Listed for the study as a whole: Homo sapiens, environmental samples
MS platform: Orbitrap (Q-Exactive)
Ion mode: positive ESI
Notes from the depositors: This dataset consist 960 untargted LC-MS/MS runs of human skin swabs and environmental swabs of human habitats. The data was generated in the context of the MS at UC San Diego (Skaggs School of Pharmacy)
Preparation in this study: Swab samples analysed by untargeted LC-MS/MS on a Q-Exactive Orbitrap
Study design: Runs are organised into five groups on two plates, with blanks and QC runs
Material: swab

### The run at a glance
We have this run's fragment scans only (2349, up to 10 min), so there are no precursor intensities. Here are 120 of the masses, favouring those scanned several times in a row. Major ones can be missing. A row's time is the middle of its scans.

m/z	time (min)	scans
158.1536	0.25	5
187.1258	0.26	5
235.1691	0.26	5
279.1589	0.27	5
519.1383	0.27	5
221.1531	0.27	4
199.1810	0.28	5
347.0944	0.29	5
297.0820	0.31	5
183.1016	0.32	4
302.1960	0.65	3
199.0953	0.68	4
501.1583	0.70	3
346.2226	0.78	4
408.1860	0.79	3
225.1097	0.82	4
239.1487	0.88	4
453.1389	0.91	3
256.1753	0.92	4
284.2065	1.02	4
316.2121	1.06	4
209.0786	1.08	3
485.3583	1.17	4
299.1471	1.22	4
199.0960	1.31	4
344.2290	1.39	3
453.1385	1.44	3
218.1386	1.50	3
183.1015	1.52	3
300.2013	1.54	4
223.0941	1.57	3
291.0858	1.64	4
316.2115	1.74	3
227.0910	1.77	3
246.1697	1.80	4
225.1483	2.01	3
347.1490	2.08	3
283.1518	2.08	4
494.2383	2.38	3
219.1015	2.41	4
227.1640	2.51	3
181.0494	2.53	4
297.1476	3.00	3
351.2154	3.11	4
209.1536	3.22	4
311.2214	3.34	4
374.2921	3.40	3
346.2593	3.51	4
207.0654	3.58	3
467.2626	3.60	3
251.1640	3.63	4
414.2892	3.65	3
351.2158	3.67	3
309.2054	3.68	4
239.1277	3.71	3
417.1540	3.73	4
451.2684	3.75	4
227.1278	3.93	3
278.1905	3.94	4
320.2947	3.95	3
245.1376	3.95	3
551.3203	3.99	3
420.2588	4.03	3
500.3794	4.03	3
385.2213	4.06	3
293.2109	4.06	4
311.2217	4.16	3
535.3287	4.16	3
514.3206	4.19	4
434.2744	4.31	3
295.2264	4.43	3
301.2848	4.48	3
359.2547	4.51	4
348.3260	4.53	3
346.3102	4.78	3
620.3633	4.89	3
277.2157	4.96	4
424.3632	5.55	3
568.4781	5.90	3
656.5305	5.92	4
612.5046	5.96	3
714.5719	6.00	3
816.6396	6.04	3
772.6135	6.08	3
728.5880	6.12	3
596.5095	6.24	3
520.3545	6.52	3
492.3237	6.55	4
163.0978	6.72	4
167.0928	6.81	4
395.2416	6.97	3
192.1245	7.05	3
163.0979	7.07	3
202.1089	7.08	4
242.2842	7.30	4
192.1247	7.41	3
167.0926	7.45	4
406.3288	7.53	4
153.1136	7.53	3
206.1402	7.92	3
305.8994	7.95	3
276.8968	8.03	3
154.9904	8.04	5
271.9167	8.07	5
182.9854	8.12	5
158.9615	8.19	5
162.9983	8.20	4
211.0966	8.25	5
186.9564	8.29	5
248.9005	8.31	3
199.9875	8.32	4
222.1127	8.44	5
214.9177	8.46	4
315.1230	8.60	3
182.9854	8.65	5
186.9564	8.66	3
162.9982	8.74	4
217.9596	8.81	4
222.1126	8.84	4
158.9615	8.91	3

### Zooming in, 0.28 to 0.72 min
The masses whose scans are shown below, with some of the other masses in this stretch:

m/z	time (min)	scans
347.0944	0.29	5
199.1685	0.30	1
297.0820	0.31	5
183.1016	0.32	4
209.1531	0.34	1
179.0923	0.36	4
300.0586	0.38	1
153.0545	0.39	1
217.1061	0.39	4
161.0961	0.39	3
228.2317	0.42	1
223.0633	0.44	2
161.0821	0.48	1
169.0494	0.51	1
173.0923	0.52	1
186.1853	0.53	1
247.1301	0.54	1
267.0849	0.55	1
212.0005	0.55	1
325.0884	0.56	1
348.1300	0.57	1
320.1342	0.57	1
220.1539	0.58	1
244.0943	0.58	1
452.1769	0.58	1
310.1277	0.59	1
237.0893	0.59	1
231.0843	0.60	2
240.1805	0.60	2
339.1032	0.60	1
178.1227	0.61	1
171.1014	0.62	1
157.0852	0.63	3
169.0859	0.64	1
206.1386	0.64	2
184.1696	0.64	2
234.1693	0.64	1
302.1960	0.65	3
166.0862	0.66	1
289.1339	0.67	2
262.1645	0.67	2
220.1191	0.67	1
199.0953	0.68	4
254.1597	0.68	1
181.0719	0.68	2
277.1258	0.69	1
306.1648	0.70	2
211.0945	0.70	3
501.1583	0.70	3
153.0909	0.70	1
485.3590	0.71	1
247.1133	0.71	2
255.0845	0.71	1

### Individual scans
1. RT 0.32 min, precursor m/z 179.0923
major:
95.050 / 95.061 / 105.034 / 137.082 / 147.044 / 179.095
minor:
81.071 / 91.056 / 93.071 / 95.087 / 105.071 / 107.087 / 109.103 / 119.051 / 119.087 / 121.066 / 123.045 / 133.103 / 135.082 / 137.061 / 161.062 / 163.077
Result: Precursor loses C2H2O to 137.082. Best ion formula, uncertain: C8H11N4O+. A better scan would help confirm this.

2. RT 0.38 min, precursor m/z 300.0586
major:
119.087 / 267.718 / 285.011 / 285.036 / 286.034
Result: Reads as siloxane background ion. A better scan would help confirm this.

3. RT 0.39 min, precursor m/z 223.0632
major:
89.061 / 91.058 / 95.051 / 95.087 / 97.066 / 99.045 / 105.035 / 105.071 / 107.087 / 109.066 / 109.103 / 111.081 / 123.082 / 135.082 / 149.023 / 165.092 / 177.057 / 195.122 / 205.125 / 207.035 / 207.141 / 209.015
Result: Reads as inorganic or metal-containing ion. A better scan would help confirm this.

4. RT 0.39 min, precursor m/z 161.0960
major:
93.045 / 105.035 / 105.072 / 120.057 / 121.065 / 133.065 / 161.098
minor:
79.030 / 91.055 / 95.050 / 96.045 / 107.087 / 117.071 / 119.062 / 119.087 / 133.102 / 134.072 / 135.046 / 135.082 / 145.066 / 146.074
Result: Precursor loses C2H4 to 133.065. Fragments with one fitting formula: 121.065 C8H9O+, 93.045 C5H5N2+.

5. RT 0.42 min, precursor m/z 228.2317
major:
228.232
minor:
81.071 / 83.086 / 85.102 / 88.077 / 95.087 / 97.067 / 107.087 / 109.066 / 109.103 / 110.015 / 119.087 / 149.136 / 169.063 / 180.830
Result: Best ion formula, uncertain: C14H30NO+.

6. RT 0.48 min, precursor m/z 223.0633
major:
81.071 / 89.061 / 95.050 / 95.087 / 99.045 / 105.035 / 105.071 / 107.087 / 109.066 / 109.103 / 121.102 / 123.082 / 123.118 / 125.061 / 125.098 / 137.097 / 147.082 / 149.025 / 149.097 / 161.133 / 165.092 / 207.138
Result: Reads as inorganic or metal-containing ion. A better scan would help confirm this.

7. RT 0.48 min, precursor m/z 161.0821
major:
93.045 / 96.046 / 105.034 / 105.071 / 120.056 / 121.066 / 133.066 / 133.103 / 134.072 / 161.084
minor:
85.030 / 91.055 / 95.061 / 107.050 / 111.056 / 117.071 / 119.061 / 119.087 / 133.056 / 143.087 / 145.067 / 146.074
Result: Best ion formula, uncertain: C8H9N4+.

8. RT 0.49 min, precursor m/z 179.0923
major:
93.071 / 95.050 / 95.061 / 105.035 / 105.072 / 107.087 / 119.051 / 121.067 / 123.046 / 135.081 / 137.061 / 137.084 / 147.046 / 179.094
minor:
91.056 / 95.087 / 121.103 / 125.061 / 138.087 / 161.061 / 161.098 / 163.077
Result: Best ion formula, uncertain: C8H11N4O+. A better scan would help confirm this.

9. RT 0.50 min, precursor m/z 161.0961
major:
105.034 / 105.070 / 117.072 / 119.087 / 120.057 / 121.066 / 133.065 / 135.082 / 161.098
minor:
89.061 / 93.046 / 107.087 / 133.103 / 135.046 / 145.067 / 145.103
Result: Precursor loses C2H4 to 133.065, C4H8 to 105.034. Tentative formulas, best first: C11H13O+ 0.96. If C11H13O+: assigned product ions: 133.065 C9H9O+, 105.070 C8H9+, 105.034 C7H5O+.

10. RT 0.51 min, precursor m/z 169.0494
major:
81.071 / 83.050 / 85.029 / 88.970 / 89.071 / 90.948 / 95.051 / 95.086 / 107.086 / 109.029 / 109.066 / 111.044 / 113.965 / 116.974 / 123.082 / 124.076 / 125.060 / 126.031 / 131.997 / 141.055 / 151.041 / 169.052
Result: Precursor loses CO to 141.055, CO2 to 125.060, C2H4O2 to 109.029, C3H2O3 to 83.050. Fragments with one fitting formula: 141.055 C7H9O3+, 125.060 C7H9O2+, 111.044 C6H7O2+, 109.029 C6H5O2+, 83.050 C5H7O+.

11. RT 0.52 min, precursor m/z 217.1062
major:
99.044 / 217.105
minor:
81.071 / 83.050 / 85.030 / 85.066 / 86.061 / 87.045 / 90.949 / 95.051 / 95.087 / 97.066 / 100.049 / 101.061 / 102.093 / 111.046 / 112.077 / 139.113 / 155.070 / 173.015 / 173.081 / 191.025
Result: Fragments with one fitting formula: 155.070 C8H11O3+, 99.044 C5H7O2+, 86.061 C4H8NO+.

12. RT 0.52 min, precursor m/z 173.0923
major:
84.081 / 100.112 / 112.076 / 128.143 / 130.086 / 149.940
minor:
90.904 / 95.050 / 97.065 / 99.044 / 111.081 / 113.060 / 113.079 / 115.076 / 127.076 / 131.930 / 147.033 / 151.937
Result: Precursor loses HNCO to 130.086. Ion C7H13N2O3+, likely [M+H]+ of C7H12N2O3; structure open.

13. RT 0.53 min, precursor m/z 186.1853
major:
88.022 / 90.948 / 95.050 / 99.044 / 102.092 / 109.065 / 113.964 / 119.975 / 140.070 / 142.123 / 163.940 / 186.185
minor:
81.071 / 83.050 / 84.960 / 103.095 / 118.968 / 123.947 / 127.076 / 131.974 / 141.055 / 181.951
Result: Reads as inorganic or metal-containing ion. A better scan would help confirm this.

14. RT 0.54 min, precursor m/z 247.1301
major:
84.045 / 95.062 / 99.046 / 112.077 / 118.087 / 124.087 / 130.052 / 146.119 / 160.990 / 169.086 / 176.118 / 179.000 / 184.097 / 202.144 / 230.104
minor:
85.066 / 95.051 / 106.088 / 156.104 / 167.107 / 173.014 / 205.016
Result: Best ion formula, uncertain: C13H20NaO3+. Another ion of the same compound would help confirm this. Much of the strong signal is not assigned to this ion.

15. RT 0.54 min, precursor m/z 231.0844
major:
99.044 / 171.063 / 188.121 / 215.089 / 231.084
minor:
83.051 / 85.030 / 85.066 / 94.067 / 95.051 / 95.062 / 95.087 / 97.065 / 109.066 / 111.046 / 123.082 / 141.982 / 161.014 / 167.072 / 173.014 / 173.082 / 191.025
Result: Precursor loses C2H4O2 to 171.063. Best ion formula, uncertain: C8H16NaO6+. Another ion of the same compound would help confirm this.

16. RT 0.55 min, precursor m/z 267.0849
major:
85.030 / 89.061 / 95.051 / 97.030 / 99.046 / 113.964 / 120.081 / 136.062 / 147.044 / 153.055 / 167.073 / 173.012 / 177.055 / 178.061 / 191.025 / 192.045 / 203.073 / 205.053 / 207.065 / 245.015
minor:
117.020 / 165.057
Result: Precursor loses C2H4O2 to 207.065. Fragments with one fitting formula: 153.055 C8H9O3+, 136.062 C5H6N5+, 120.081 C8H10N+. Commonly read as 136.062 (protonated adenine), 120.081 (phenylalanine immonium), though other structures fit.

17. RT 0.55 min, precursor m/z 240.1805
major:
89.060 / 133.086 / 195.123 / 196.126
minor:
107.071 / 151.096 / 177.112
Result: Precursor loses C2H7N to 195.123. Peaks explained: 195.123 C8H19O5+, 89.060 C4H9O2+. Likely 3,6,9,12-Tetraoxatetradecan-1-ol, CCOCCOCCOCCOCCO (C10H22O5, [M+NH4]+). Class: Organooxygen compounds.
Possible structures for C10H22O5 [M+NH4]+ (probability): 3,6,9,12-Tetraoxatetradecan-1-ol, CCOCCOCCOCCOCCO, p=73%; not listed, p=27%

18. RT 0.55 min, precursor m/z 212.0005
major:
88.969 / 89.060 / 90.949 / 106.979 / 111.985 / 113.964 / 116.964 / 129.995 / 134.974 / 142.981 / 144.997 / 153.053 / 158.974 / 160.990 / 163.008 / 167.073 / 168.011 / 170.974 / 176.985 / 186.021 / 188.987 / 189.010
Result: Reads as iron adduct ion (FeC7H10NO3+).

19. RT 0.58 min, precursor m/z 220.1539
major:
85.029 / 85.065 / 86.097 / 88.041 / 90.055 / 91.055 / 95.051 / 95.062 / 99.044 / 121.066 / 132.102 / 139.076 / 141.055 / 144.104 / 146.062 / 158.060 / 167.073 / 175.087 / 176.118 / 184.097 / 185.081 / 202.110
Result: Best ion formula, uncertain: C10H22NO4+. A better scan would help confirm this. Much of the strong signal is not assigned to this ion.

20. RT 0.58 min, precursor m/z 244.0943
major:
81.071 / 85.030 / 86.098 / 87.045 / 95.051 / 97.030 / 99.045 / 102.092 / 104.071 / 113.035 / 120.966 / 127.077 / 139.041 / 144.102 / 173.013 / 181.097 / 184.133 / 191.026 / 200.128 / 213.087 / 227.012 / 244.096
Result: Composition C9H19KNO4+; not identified further. Another ion of the same compound would help confirm this.

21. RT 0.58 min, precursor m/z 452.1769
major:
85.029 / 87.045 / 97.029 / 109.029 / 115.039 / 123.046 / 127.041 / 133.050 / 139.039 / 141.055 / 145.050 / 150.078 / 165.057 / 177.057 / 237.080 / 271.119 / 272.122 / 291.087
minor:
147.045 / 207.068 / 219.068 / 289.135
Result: Best ion formula, uncertain: C18H30NO12+.

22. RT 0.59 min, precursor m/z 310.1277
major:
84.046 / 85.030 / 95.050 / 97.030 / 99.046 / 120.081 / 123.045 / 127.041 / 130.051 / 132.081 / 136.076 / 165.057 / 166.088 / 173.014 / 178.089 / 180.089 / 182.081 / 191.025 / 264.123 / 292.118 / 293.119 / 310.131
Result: Precursor loses H2O to 292.118, CH2O2 to 264.123. Composition C15H20NO6+; not identified further. A better scan would help confirm this.

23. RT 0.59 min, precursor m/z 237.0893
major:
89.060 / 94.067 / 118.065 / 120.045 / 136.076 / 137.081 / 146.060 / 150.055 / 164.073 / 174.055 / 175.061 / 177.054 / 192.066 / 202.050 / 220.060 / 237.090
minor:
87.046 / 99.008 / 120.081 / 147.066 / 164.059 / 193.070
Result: Reads as calcium adduct ion (CaC7H19NO5+).

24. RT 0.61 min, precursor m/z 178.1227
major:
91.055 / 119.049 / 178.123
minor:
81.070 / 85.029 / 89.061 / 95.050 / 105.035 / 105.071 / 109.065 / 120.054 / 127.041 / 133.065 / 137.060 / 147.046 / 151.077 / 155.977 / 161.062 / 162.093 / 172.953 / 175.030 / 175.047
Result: Precursor loses C2H7N to 133.065, C3H9N to 119.049. Best ion formula, uncertain: C11H16NO+.

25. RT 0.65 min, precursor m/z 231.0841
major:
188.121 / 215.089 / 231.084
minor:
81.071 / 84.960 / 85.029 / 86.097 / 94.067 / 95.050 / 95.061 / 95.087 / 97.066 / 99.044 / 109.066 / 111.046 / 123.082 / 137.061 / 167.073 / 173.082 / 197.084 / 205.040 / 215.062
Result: Fragments with one fitting formula: 95.061 C5H7N2+, 95.050 C6H7O+.

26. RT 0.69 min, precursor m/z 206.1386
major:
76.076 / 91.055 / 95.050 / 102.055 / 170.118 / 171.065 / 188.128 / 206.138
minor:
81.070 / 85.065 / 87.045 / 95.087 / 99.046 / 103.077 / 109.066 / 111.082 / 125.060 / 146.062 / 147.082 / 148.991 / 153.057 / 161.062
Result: C9H19NO4, [M+H]+: Dexpanthenol or an isomer (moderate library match). CC(C)(CO)C(O)C(=O)NCCCO. Compound class: Lipids and lipid-like molecules > Fatty Acyls.

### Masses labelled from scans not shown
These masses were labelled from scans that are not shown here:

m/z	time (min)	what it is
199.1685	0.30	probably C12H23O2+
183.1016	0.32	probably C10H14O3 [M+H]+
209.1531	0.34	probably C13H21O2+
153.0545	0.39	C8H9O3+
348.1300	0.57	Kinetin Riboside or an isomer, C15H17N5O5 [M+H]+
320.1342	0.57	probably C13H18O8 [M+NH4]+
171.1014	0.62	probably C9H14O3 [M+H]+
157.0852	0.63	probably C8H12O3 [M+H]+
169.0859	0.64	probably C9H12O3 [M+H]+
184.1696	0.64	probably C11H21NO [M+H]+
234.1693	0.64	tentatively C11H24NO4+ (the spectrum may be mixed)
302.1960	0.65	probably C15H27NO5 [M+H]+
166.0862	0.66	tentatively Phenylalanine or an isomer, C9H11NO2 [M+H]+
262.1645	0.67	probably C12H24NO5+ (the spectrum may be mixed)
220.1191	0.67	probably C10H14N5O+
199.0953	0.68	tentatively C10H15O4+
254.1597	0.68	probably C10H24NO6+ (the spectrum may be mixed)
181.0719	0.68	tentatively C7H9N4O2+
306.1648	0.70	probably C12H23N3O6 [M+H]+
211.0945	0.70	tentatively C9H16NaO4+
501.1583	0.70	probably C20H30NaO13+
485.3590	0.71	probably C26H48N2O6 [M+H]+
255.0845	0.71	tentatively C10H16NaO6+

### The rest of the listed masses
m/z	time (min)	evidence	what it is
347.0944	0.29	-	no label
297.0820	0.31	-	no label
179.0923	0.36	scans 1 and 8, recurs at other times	tentatively C8H11N4O+ (perhaps background, or a peak's tail)
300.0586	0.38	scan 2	probably a siloxane background ion
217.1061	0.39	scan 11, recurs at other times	no label (perhaps background, or a peak's tail)
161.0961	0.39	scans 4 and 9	no label
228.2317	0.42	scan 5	tentatively C14H30NO+
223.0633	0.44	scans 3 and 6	probably an inorganic or metal-containing ion
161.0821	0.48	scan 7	tentatively C8H9N4+
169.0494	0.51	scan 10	no label
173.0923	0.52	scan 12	probably C7H12N2O3 [M+H]+
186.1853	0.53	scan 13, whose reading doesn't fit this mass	no label
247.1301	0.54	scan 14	tentatively C13H20NaO3+ (the spectrum may be mixed)
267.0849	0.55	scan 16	no label
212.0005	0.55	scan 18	probably an iron adduct ion
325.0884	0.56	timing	probably [M+Na]+ of the molecule that gives 320.1342 (C13H18O8)
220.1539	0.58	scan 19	tentatively C10H22NO4+ (the spectrum may be mixed)
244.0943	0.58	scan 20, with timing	probably [M+K]+ of the molecule that gives 206.1386 (tentatively Dexpanthenol or an isomer)
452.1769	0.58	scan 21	tentatively C18H30NO12+
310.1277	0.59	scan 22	probably C15H20NO6+
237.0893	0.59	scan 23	probably a calcium adduct ion
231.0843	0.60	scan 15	tentatively C8H16NaO6+
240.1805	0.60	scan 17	likely 3,6,9,12-Tetraoxatetradecan-1-ol, C10H22O5 [M+NH4]+, usually a lab contaminant
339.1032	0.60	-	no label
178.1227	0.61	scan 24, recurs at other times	tentatively C11H16NO+ (perhaps background, or a peak's tail)
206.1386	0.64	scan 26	tentatively Dexpanthenol or an isomer, C9H19NO4 [M+H]+
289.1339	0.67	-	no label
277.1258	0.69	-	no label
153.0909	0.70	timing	probably [M+H-H2O]+ of the molecule that gives 171.1014 (C9H14O3)
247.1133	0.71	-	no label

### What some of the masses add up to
- At 0.57 min, 2 masses probably come from one molecule, C13H18O8: 320.1342 [M+NH4]+ and 325.0884 [M+Na]+.
- At 0.62 min, 2 masses probably come from one molecule, C9H14O3: 171.1014 [M+H]+ and 153.0909 [M+H-H2O]+.
- At 0.64 min, 2 masses probably come from one molecule, tentatively Dexpanthenol or an isomer (C9H19NO4): 206.1386 [M+H]+ and 244.0943 [M+K]+.